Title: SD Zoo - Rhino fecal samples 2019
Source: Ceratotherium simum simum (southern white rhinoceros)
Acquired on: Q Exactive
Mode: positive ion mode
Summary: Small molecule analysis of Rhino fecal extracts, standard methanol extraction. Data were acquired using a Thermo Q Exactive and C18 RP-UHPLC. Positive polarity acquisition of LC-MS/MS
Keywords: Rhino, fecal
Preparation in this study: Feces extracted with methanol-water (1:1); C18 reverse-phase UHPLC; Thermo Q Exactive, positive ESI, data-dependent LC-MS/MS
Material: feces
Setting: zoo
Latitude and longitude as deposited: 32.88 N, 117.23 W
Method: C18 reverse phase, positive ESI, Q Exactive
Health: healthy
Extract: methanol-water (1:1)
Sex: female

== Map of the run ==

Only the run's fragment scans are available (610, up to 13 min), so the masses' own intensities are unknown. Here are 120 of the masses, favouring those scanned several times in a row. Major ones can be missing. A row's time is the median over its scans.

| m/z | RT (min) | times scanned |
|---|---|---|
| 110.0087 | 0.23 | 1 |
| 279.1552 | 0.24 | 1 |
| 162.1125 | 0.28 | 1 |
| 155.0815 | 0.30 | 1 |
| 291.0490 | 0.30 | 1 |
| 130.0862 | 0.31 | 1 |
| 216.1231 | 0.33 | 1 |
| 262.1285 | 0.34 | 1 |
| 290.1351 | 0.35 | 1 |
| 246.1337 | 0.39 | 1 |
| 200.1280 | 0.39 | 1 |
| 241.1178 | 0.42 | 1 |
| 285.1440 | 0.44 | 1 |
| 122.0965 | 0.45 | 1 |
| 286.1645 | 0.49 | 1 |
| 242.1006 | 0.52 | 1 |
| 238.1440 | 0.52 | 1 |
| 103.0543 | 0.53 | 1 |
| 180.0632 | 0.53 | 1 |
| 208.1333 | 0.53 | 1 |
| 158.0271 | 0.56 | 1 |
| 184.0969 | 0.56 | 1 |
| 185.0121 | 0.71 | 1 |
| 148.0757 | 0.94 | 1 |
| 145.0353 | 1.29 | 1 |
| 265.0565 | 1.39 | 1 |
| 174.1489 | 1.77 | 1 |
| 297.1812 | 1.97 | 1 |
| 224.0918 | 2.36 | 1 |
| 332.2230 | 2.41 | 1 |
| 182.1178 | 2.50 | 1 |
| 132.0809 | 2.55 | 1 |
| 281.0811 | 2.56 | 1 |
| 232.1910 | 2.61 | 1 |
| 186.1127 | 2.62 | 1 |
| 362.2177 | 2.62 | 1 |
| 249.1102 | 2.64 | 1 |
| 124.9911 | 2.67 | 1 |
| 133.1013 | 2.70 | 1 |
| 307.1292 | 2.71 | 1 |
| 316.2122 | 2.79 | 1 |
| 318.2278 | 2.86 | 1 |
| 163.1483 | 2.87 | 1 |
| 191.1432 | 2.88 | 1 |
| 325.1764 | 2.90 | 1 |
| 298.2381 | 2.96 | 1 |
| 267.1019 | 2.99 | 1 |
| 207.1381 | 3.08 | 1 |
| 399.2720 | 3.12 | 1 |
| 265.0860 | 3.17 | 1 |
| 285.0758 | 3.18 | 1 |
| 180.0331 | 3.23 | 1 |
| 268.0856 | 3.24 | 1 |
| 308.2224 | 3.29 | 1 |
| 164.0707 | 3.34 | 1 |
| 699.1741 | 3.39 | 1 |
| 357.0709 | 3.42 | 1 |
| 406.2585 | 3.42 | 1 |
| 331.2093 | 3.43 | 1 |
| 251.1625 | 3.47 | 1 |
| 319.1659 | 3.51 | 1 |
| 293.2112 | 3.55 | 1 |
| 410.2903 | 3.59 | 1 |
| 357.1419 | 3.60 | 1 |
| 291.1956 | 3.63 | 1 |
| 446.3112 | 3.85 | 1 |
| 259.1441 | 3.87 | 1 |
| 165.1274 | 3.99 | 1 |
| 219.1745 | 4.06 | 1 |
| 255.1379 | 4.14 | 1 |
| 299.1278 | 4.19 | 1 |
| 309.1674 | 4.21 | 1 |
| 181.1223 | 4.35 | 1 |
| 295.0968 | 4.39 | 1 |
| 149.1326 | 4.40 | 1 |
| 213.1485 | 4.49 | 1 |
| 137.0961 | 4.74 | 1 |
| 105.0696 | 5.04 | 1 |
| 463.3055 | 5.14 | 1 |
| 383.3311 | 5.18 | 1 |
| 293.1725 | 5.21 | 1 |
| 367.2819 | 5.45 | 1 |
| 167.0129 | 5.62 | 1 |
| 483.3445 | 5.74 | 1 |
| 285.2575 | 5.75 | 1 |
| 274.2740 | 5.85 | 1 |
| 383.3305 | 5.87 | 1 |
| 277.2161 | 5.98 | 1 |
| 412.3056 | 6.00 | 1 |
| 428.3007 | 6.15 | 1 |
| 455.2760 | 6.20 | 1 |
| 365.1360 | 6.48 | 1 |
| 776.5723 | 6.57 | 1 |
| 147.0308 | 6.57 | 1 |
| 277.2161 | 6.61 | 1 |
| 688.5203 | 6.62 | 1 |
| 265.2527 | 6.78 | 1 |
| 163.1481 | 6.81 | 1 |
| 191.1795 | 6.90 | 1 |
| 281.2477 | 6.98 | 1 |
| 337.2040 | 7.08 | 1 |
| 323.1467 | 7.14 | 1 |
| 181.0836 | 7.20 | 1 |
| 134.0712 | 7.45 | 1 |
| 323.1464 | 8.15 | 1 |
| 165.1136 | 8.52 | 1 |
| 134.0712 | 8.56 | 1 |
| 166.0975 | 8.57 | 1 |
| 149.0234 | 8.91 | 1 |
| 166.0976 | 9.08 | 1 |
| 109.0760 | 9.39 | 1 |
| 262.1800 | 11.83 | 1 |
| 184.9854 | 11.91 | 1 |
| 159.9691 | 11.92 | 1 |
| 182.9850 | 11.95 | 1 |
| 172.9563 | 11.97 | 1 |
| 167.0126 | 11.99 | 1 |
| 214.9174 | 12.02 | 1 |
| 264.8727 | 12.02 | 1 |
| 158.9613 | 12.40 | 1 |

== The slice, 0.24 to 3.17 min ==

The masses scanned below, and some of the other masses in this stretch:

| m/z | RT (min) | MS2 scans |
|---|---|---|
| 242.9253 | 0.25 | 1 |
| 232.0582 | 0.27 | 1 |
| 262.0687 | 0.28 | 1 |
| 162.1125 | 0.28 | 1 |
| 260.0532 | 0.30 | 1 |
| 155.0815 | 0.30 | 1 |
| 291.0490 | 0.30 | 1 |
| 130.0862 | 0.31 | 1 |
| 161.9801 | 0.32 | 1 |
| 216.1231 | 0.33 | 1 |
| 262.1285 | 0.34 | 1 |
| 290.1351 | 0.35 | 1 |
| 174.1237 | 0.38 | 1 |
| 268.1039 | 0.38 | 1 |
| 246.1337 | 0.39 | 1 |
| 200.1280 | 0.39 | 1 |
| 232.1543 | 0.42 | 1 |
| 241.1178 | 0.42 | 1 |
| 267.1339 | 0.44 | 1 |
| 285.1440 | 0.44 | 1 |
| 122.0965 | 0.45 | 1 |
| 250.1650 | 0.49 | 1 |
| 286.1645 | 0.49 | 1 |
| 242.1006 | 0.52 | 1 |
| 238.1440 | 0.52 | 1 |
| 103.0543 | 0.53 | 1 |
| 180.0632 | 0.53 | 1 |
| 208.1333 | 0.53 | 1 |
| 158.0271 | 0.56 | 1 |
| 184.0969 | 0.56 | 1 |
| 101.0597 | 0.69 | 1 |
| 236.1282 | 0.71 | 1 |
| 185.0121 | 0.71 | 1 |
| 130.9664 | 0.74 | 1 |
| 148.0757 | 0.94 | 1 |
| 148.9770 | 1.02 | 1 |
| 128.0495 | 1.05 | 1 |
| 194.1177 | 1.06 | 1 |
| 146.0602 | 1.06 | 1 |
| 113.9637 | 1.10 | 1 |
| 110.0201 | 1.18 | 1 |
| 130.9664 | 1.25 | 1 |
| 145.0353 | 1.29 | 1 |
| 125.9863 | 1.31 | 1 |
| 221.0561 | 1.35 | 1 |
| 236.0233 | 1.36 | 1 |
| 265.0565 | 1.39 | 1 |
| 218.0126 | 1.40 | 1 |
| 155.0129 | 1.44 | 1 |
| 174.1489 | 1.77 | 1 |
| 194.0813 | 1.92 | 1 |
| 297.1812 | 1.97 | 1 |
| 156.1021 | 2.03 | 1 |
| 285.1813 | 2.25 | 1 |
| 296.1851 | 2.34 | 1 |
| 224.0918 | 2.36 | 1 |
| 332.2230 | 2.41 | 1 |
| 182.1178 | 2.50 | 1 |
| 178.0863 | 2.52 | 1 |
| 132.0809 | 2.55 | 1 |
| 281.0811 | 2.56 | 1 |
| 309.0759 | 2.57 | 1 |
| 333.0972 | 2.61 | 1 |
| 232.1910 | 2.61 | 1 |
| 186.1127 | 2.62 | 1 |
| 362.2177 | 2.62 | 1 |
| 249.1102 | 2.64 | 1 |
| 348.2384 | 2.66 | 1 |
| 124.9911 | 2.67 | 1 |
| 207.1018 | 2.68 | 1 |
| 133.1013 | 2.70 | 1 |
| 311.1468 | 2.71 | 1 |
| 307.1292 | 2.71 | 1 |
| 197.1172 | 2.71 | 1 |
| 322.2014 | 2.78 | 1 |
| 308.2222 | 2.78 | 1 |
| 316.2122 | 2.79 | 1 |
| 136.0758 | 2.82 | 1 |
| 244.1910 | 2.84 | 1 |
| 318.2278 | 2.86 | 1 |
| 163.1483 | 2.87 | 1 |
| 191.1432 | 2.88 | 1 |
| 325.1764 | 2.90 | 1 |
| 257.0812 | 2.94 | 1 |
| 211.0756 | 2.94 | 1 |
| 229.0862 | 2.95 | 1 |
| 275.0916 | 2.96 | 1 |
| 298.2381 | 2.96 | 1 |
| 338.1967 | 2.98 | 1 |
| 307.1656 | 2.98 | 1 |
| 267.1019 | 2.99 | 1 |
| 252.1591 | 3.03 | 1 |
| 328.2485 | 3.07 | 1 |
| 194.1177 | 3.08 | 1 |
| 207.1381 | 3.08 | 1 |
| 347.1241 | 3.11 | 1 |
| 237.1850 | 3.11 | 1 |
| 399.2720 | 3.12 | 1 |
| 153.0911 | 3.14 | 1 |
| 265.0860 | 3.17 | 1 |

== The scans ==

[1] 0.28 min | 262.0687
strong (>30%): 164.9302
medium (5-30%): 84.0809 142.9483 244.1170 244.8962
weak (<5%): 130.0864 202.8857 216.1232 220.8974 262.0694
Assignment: Reads as inorganic or metal-containing ion. Estimated probability 0.80.

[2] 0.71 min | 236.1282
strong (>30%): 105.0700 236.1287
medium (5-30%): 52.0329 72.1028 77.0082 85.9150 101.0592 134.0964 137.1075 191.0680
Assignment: Likely formula C13H17NO3 ([M+H]+, ion C13H18NO3+). Estimated probability 0.70.
Structure candidates for C13H17NO3 [M+H]+, most likely first: 4-hydroxy-1-(2-phenylethyl)pyrrolidine-2-carboxylic acid, O=C(O)C1CC(O)CN1CCc1ccccc1, p=0.39; not listed, p=0.61
Assigned peaks: m/z 101.0592 C5H9O2+; m/z 105.0700 C8H9+; m/z 134.0964 C9H12N+; m/z 236.1287 precursor

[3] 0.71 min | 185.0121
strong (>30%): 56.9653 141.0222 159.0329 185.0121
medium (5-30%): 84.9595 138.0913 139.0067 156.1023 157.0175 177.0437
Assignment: Reads as calcium adduct ion (CaC6H9O4+). Estimated probability 0.71.

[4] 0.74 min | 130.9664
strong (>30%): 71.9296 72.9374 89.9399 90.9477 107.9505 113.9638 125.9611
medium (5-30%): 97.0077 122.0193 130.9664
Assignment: Reads as inorganic or metal-containing ion. Estimated probability 0.80.

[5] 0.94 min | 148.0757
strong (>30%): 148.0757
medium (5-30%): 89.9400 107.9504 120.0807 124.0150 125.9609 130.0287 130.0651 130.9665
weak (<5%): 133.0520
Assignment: Likely formula C9H9NO ([M+H]+, ion C9H10NO+).

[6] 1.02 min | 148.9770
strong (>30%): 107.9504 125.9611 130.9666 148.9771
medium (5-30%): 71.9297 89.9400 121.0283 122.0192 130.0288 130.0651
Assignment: Reads as inorganic or metal-containing ion. Estimated probability 0.80.

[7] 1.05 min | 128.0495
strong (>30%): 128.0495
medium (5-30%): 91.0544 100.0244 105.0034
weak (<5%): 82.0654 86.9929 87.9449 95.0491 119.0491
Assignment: Ion formula probably C9H6N+. Another ion of the same compound would help confirm this.

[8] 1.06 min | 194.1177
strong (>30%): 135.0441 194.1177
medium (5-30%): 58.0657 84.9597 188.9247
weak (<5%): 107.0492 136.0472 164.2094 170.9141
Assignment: Tentatively (4-carboxyphenyl)methyl-trimethylazanium, C[N+](C)(C)Cc1ccc(C(=O)O)cc1 (C11H16NO2, [M]+). Estimated probability 0.56.
Structure candidates for C11H16NO2 [M]+, most likely first: (4-carboxyphenyl)methyl-trimethylazanium, C[N+](C)(C)Cc1ccc(C(=O)O)cc1, p=0.56; (3-carboxyphenyl)methyl-trimethylazanium, C[N+](C)(C)Cc1cccc(C(=O)O)c1, p=0.06; not listed, p=0.38
Assigned peaks: m/z 58.0657 C3H8N+; m/z 107.0492 C7H7O+ (C4H9NO lost); m/z 135.0441 C8H7O2+ (C3H9N lost); m/z 194.1177 precursor

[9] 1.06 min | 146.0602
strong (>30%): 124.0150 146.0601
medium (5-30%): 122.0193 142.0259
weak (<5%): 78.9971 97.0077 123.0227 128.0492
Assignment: Ion formula C9H8NO+; adduct and structure open.

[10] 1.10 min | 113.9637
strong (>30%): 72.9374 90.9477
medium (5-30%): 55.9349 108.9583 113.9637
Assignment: Reads as iron adduct ion (FeC2H4NO+). Estimated probability 0.97.

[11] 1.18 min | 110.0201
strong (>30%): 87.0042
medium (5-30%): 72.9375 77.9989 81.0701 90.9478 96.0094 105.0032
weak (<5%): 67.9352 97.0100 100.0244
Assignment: Reads as inorganic or metal-containing ion. Estimated probability 0.92.

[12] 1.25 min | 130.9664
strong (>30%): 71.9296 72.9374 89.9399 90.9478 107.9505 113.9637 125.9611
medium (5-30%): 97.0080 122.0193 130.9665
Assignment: Reads as inorganic or metal-containing ion. Estimated probability 0.80.

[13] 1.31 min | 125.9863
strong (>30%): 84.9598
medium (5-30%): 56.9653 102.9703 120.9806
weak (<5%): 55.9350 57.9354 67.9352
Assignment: Reads as calcium adduct ion (CaC3H4NO2+). Estimated probability 0.65.

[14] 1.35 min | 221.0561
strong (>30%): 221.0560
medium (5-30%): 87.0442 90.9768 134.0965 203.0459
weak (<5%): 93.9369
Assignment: Ion formula probably C10H9N2O4+. This scan alone may not settle the call.

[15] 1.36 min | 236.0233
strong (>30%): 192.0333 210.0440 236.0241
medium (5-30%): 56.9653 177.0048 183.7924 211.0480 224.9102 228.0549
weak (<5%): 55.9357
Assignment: Reads as calcium adduct ion (CaC9H10NO4+). Estimated probability 0.58.

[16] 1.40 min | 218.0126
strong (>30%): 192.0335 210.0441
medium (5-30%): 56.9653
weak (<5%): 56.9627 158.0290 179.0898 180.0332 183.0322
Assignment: Reads as calcium adduct ion (CaC9H8NO3+). This scan alone may not settle the call. Estimated probability 0.91.

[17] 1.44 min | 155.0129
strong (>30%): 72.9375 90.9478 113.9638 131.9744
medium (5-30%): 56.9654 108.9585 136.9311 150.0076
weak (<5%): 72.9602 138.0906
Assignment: Reads as inorganic or metal-containing ion. Estimated probability 0.80.

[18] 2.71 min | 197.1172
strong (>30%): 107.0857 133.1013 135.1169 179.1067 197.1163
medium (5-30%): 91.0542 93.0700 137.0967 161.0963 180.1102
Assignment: Loliolide, C11H16O3, [M+H]+, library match (level 2). SMILES CC1(C)CC(O)CC2(C)OC(=O)C=C12. Compound class: Organoheterocyclic compounds > Benzofurans.
Assigned peaks: m/z 91.0542 C7H7+; m/z 93.0700 C7H9+; m/z 107.0857 C8H11+ (C3H6O3 lost); m/z 133.1013 C10H13+ (CH2O2 + H2O lost); m/z 135.1169 C10H15+ (CH2O3 lost); m/z 137.0967 C9H13O+ (C2H4O2 lost); m/z 161.0963 C11H13O+ (2 H2O lost); m/z 179.1067 C11H15O2+ (H2O lost); m/z 197.1163 precursor

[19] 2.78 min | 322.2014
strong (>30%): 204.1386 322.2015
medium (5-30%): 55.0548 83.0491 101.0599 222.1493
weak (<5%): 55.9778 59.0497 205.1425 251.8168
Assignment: Ion formula C18H28NO4+; adduct and structure open. Estimated probability 1.00.
Assigned peaks: m/z 55.0548 C4H7+; m/z 83.0491 C5H7O+; m/z 101.0599 C5H9O2+; m/z 204.1386 C13H18NO+; m/z 222.1493 C13H20NO2+; m/z 322.2015 precursor

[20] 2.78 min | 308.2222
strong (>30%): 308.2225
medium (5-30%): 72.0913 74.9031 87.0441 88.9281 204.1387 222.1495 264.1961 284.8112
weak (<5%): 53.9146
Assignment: Likely formula C18H29NO3 ([M+H]+, ion C18H30NO3+). Estimated probability 0.95.
Structure candidates for C18H29NO3 [M+H]+, most likely first: Betaxolol, CC(C)NCC(O)COc1ccc(CCOCC2CC2)cc1, p=0.13; not listed, p=0.87
Assigned peaks: m/z 87.0441 C4H7O2+; m/z 204.1387 C13H18NO+; m/z 222.1495 C13H20NO2+ (C5H10O lost); m/z 264.1961 C16H26NO2+ (C2H4O lost); m/z 308.2225 precursor

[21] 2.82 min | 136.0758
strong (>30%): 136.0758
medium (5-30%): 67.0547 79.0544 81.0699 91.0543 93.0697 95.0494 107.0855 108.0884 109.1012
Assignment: Ion formula C8H10NO+; adduct and structure open. Estimated probability 1.00.
Assigned peaks: m/z 67.0547 C5H7+ (C3H3NO lost); m/z 79.0544 C6H7+ (C2H3NO lost); m/z 81.0699 C6H9+ (C2HNO lost); m/z 91.0543 C7H7+ (CH3NO lost); m/z 93.0697 C7H9+ (HNCO lost); m/z 95.0494 C6H7O+ (C2H3N lost); m/z 136.0758 precursor

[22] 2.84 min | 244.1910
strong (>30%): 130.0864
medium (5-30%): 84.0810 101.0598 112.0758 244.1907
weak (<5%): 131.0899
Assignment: Likely formula C13H25NO3 ([M+H]+, ion C13H26NO3+). Estimated probability 0.91.
Assigned peaks: m/z 84.0810 C5H10N+; m/z 101.0598 C5H9O2+; m/z 112.0758 C6H10NO+; m/z 130.0864 C6H12NO2+; m/z 244.1907 precursor

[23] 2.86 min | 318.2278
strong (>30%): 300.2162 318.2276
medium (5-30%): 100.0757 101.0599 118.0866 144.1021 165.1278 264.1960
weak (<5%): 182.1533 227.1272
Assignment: Likely formula C16H31NO5 ([M+H]+, ion C16H32NO5+). Estimated probability 0.93.
Assigned peaks: m/z 100.0757 C5H10NO+; m/z 101.0599 C5H9O2+; m/z 118.0866 C5H12NO2+; m/z 144.1021 C7H14NO2+; m/z 165.1278 C11H17O+; m/z 182.1533 C11H20NO+; m/z 264.1960 C16H26NO2+ (3 H2O lost); m/z 300.2162 C16H30NO4+ (H2O lost); m/z 318.2276 precursor

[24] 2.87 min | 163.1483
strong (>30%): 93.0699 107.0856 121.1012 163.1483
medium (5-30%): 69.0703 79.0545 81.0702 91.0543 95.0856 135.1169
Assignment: Ion formula C12H19+; adduct and structure open. Estimated probability 0.99.
Assigned peaks: m/z 69.0703 C5H9+ (C7H10 lost); m/z 79.0545 C6H7+ (C6H12 lost); m/z 81.0702 C6H9+ (C6H10 lost); m/z 91.0543 C7H7+ (C5H12 lost); m/z 93.0699 C7H9+ (C5H10 lost); m/z 95.0856 C7H11+ (C5H8 lost); m/z 107.0856 C8H11+ (C4H8 lost); m/z 121.1012 C9H13+ (C3H6 lost); m/z 135.1169 C10H15+ (C2H4 lost); m/z 163.1483 precursor

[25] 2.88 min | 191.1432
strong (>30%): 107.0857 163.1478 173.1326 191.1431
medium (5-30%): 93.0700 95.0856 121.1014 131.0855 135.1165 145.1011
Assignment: Ion formula C13H19O+; adduct and structure open. Estimated probability 1.00.
Assigned peaks: m/z 93.0700 C7H9+ (C6H10O lost); m/z 95.0856 C7H11+ (C6H8O lost); m/z 107.0857 C8H11+ (C5H8O lost); m/z 121.1014 C9H13+ (C4H6O lost); m/z 131.0855 C10H11+ (C3H8O lost); m/z 135.1165 C10H15+ (C3H4O lost); m/z 145.1011 C11H13+ (C2H6O lost); m/z 163.1478 C12H19+ (CO lost); m/z 173.1326 C13H17+ (H2O lost); m/z 191.1431 precursor

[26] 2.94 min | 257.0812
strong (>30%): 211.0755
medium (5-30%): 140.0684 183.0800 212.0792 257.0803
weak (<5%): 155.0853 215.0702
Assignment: Likely formula C15H12O4 ([M+H]+, ion C15H13O4+). Estimated probability 0.98.
Structure candidates for C15H12O4 [M+H]+, most likely first: Hydrangenol, O=C1OC(c2ccc(O)cc2)Cc2cccc(O)c21, p=0.26; 2-dibenzo-p-dioxin-2-ylpropanoic acid, CC(C(=O)O)c1ccc2c(c1)Oc1ccccc1O2, p=0.09; 2-(6H-benzo[b][1,4]benzodioxepin-2-yl)acetic acid, O=C(O)Cc1ccc2c(c1)Oc1ccccc1CO2, p=0.04; not listed, p=0.61
Assigned peaks: m/z 183.0800 C13H11O+ (C2H2O3 lost); m/z 211.0755 C14H11O2+ (CH2O2 lost); m/z 257.0803 precursor

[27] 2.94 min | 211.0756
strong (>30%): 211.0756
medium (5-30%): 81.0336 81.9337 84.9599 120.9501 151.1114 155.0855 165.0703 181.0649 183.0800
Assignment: Ion formula C14H11O2+; adduct and structure open. Estimated probability 0.97.
Assigned peaks: m/z 81.0336 C5H5O+; m/z 155.0855 C12H11+ (C2O2 lost); m/z 165.0703 C13H9+ (CH2O2 lost); m/z 181.0649 C13H9O+ (CH2O lost); m/z 183.0800 C13H11O+ (CO lost); m/z 211.0756 precursor

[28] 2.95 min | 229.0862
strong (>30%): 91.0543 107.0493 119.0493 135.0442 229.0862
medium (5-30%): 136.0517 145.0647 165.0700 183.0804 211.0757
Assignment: Ion formula C14H13O3+; adduct and structure open. Estimated probability 1.00. Class: Stilbenes.
Assigned peaks: m/z 91.0543 C7H7+; m/z 107.0493 C7H7O+; m/z 119.0493 C8H7O+; m/z 135.0442 C8H7O2+ (C6H6O lost); m/z 145.0647 C10H9O+ (C4H4O2 lost); m/z 165.0700 C13H9+ (CH2O2 + H2O lost); m/z 183.0804 C13H11O+ (CH2O2 lost); m/z 211.0757 C14H11O2+ (H2O lost); m/z 229.0862 precursor

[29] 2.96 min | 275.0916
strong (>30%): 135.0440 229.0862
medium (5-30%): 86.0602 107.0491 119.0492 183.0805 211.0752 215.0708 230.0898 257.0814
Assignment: Likely formula C15H14O5 ([M+H]+, ion C15H15O5+). Estimated probability 0.99. Class: Stilbenes.
Assigned peaks: m/z 107.0491 C7H7O+; m/z 119.0492 C8H7O+; m/z 135.0440 C8H7O2+; m/z 183.0805 C13H11O+ (C2H4O4 lost); m/z 211.0752 C14H11O2+ (CH2O2 + H2O lost); m/z 215.0708 C13H11O3+ (C2H4O2 lost); m/z 229.0862 C14H13O3+ (CH2O2 lost); m/z 257.0814 C15H13O4+ (H2O lost)

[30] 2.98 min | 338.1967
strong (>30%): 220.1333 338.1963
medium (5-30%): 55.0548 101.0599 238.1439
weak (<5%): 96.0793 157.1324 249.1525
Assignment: Ion formula C18H28NO5+; adduct and structure open. Estimated probability 0.99.
Structure candidates for C18H27NO5 [M+H]+, most likely first: Neosarranicine, CC=C(C)C(=O)OC1CCN2CCC(COC(=O)C(=CC)CO)C12, p=0.11; 3,6-tigloyloxy-7-hydroxytropane, CC=C(C)C(=O)OC1CC2C(O)C(OC(=O)C(C)=CC)C(C1)N2C, p=0.06; not listed, p=0.83
Assigned peaks: m/z 55.0548 C4H7+; m/z 101.0599 C5H9O2+; m/z 220.1333 C13H18NO2+; m/z 238.1439 C13H20NO3+; m/z 338.1963 precursor

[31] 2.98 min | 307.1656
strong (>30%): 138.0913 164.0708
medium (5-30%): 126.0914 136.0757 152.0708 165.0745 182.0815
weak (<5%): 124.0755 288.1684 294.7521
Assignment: Ion formula C16H23N2O4+; adduct and structure open. Estimated probability 0.99.
Assigned peaks: m/z 124.0755 C7H10NO+; m/z 126.0914 C7H12NO+; m/z 136.0757 C8H10NO+; m/z 138.0913 C8H12NO+; m/z 152.0708 C8H10NO2+; m/z 164.0708 C9H10NO2+; m/z 182.0815 C9H12NO3+

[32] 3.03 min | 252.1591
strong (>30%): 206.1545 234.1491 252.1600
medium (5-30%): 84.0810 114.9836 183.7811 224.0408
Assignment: Ion formula C14H22NO3+; adduct and structure open. Estimated probability 0.98.
Structure candidates for C14H21NO3 [M+H]+, most likely first: C#CCCCNC(=O)CC1(CC(=O)O)CCCC1, p=0.09; CCN1C(=O)C2C3CC4C(OC1(C(C)C)C42)C3O, p=0.03; CCCCN1CCC2C=CCC(C(=O)O)C2C1=O, p=0.03; not listed, p=0.85
Assigned peaks: m/z 84.0810 C5H10N+; m/z 206.1545 C13H20NO+ (CH2O2 lost); m/z 234.1491 C14H20NO2+ (H2O lost); m/z 252.1600 precursor

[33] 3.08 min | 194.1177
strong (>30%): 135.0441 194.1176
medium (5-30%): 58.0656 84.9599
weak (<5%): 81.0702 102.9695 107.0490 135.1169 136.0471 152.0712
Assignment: Ion formula C11H16NO2+; adduct and structure open. Estimated probability 1.00.
Structure candidates for C11H16NO2 [M]+, most likely first: (4-carboxyphenyl)methyl-trimethylazanium, C[N+](C)(C)Cc1ccc(C(=O)O)cc1, p=0.32; (3-carboxyphenyl)methyl-trimethylazanium, C[N+](C)(C)Cc1cccc(C(=O)O)c1, p=0.05; not listed, p=0.63
Assigned peaks: m/z 58.0656 C3H8N+; m/z 81.0702 C6H9+; m/z 107.0490 C7H7O+ (C4H9NO lost); m/z 135.0441 C8H7O2+ (C3H9N lost); m/z 135.1169 C10H15+ (CHNO2 lost); m/z 152.0712 C8H10NO2+ (C3H6 lost); m/z 194.1176 precursor

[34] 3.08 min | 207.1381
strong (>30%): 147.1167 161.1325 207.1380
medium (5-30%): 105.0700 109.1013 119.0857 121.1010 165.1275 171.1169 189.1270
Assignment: Ion formula C13H19O2+; adduct and structure open. Estimated probability 1.00.
Assigned peaks: m/z 105.0700 C8H9+; m/z 109.1013 C8H13+ (C5H6O2 lost); m/z 119.0857 C9H11+ (C4H8O2 lost); m/z 121.1010 C9H13+ (C4H6O2 lost); m/z 147.1167 C11H15+ (C2H4O2 lost); m/z 161.1325 C12H17+ (CH2O2 lost); m/z 165.1275 C11H17O+ (C2H2O lost); m/z 171.1169 C13H15+ (2 H2O lost); m/z 189.1270 C13H17O+ (H2O lost); m/z 207.1380 precursor

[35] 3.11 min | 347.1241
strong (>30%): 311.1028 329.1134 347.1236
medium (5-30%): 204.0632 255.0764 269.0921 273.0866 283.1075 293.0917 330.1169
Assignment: Likely formula C17H18N2O6 ([M+H]+, ion C17H19N2O6+). Estimated probability 0.90.
Structure candidates for C17H18N2O6 [M+H]+, most likely first: O=Cc1cc(CCC(=O)O)c(Cc2[nH]c(C=O)cc2CCC(=O)O)[nH]1, p=0.21; not listed, p=0.79
Assigned peaks: m/z 255.0764 C14H11N2O3+ (C3H8O3 lost); m/z 269.0921 C15H13N2O3+ (C2H6O3 lost); m/z 273.0866 C14H13N2O4+ (C3H6O2 lost); m/z 283.1075 C16H15N2O3+ (CH2O2 + H2O lost); m/z 293.0917 C17H13N2O3+ (3 H2O lost); m/z 311.1028 C17H15N2O4+ (2 H2O lost); m/z 329.1134 C17H17N2O5+ (H2O lost); m/z 347.1236 precursor

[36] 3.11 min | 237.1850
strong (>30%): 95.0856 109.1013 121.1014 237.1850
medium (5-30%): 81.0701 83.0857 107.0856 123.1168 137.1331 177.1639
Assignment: Likely formula C15H24O2 ([M+H]+, ion C15H25O2+). Estimated probability 0.86.
Assigned peaks: m/z 81.0701 C6H9+; m/z 83.0857 C6H11+; m/z 95.0856 C7H11+; m/z 107.0856 C8H11+; m/z 109.1013 C8H13+; m/z 121.1014 C9H13+; m/z 123.1168 C9H15+; m/z 137.1331 C10H17+; m/z 177.1639 C13H21+ (C2H4O2 lost); m/z 237.1850 precursor

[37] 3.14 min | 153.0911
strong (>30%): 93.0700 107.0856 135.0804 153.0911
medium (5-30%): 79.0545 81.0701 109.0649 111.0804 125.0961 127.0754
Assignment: Ion formula C9H13O2+; adduct and structure open. Estimated probability 1.00.
Assigned peaks: m/z 79.0545 C6H7+ (C3H6O2 lost); m/z 81.0701 C6H9+ (C3H4O2 lost); m/z 93.0700 C7H9+ (C2H4O2 lost); m/z 107.0856 C8H11+ (CH2O2 lost); m/z 109.0649 C7H9O+ (C2H4O lost); m/z 111.0804 C7H11O+ (C2H2O lost); m/z 125.0961 C8H13O+ (CO lost); m/z 127.0754 C7H11O2+ (C2H2 lost); m/z 135.0804 C9H11O+ (H2O lost); m/z 153.0911 precursor

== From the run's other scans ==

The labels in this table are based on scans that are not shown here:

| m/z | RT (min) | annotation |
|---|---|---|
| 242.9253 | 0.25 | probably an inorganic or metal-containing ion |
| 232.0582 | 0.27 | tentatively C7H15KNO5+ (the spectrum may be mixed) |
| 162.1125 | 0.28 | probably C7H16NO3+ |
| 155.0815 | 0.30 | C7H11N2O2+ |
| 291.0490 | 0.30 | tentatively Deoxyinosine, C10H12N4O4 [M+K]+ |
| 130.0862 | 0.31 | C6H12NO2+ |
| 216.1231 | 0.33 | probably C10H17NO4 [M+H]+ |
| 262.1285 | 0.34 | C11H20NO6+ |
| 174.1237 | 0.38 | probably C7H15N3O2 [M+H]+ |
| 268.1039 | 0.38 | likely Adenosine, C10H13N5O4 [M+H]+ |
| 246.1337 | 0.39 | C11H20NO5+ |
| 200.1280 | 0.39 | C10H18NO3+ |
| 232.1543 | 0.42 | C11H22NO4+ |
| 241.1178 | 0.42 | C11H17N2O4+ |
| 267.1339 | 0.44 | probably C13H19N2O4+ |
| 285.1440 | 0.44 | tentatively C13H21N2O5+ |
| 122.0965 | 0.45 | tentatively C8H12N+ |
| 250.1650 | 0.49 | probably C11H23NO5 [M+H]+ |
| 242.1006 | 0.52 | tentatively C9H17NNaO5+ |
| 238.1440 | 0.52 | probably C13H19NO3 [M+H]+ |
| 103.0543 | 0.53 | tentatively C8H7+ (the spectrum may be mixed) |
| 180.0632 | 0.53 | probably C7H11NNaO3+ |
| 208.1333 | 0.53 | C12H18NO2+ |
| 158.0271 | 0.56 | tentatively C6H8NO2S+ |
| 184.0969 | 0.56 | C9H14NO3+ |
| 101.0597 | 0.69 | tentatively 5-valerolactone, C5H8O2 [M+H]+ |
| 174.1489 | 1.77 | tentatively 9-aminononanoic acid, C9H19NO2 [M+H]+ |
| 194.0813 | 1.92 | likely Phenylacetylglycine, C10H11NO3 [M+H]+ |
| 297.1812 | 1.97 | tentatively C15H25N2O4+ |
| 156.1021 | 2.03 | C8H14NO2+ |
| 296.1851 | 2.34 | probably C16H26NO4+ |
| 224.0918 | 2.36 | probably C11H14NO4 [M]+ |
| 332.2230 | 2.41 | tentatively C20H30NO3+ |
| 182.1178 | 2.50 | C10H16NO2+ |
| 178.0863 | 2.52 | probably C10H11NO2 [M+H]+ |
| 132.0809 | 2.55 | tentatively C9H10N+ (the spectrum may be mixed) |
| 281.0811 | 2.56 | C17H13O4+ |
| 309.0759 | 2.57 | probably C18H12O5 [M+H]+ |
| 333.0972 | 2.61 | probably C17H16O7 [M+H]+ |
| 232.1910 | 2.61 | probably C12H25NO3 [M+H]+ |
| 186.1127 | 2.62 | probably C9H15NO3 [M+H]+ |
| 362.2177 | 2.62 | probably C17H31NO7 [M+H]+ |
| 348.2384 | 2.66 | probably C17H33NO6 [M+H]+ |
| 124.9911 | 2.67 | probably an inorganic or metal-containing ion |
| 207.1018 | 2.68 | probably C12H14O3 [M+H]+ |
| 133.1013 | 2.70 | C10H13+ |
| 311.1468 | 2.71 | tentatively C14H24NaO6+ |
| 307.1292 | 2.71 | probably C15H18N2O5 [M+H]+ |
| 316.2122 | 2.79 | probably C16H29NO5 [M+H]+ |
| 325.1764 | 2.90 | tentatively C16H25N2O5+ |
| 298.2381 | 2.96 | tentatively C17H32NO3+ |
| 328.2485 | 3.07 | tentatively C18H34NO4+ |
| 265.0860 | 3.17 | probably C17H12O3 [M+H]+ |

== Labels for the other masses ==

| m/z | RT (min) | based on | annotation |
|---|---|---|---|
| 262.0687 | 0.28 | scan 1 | probably an inorganic or metal-containing ion |
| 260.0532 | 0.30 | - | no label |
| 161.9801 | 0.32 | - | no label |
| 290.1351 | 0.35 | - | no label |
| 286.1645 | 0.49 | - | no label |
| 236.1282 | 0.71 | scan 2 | probably C13H17NO3 [M+H]+ |
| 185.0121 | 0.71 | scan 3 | probably a calcium adduct ion |
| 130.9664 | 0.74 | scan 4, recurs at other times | probably an inorganic or metal-containing ion (perhaps background, or a peak's tail) |
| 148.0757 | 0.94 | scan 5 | probably C9H9NO [M+H]+ |
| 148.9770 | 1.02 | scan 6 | probably an inorganic or metal-containing ion |
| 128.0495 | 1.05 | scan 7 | tentatively C9H6N+ |
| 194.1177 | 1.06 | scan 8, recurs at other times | tentatively (4-carboxyphenyl)methyl-trimethylazanium, C11H16NO2 [M]+, usually a lab contaminant (perhaps background, or a peak's tail) |
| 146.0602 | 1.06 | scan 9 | probably C9H8NO+ |
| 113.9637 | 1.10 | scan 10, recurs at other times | probably an iron adduct ion (perhaps background, or a peak's tail) |
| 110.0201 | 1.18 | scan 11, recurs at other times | probably an inorganic or metal-containing ion (perhaps background, or a peak's tail) |
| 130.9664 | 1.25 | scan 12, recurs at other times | probably an inorganic or metal-containing ion (perhaps background, or a peak's tail) |
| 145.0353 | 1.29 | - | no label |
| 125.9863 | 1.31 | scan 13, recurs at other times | probably a calcium adduct ion (perhaps background, or a peak's tail) |
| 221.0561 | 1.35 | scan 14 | tentatively C10H9N2O4+ |
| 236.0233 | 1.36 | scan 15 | probably a calcium adduct ion |
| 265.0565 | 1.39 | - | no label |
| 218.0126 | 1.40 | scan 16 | probably a calcium adduct ion |
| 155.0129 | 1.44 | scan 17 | probably an inorganic or metal-containing ion |
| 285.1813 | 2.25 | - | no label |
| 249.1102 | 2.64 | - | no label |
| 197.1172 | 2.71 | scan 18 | putatively Loliolide, C11H16O3 [M+H]+ |
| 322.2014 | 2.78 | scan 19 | C18H28NO4+ |
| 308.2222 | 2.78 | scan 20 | probably C18H29NO3 [M+H]+ |
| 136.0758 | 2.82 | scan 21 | C8H10NO+ |
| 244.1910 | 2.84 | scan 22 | probably C13H25NO3 [M+H]+ |
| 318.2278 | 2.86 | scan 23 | probably C16H31NO5 [M+H]+ |
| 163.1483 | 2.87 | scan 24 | C12H19+ |
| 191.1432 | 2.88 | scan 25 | C13H19O+ |
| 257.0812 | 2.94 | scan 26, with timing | probably [M+H-H2O]+ of the molecule that gives 275.0916 (C15H14O5) |
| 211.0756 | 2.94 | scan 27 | C14H11O2+ |
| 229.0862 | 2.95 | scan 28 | C14H13O3+ |
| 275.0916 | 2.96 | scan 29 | probably C15H14O5 [M+H]+ |
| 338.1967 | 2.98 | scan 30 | C18H28NO5+ |
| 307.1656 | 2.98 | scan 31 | C16H23N2O4+ |
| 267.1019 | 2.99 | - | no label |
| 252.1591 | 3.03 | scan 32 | C14H22NO3+ |
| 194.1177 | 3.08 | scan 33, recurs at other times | C11H16NO2+ (perhaps background, or a peak's tail) |
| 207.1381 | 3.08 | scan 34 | C13H19O2+ |
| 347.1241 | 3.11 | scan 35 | probably C17H18N2O6 [M+H]+ |
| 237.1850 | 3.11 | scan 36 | probably C15H24O2 [M+H]+ |
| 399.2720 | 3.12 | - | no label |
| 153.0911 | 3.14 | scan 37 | C9H13O2+ |

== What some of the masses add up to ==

- At 2.96 min, 2 masses probably come from one molecule, C15H14O5: 275.0916 [M+H]+ and 257.0812 [M+H-H2O]+.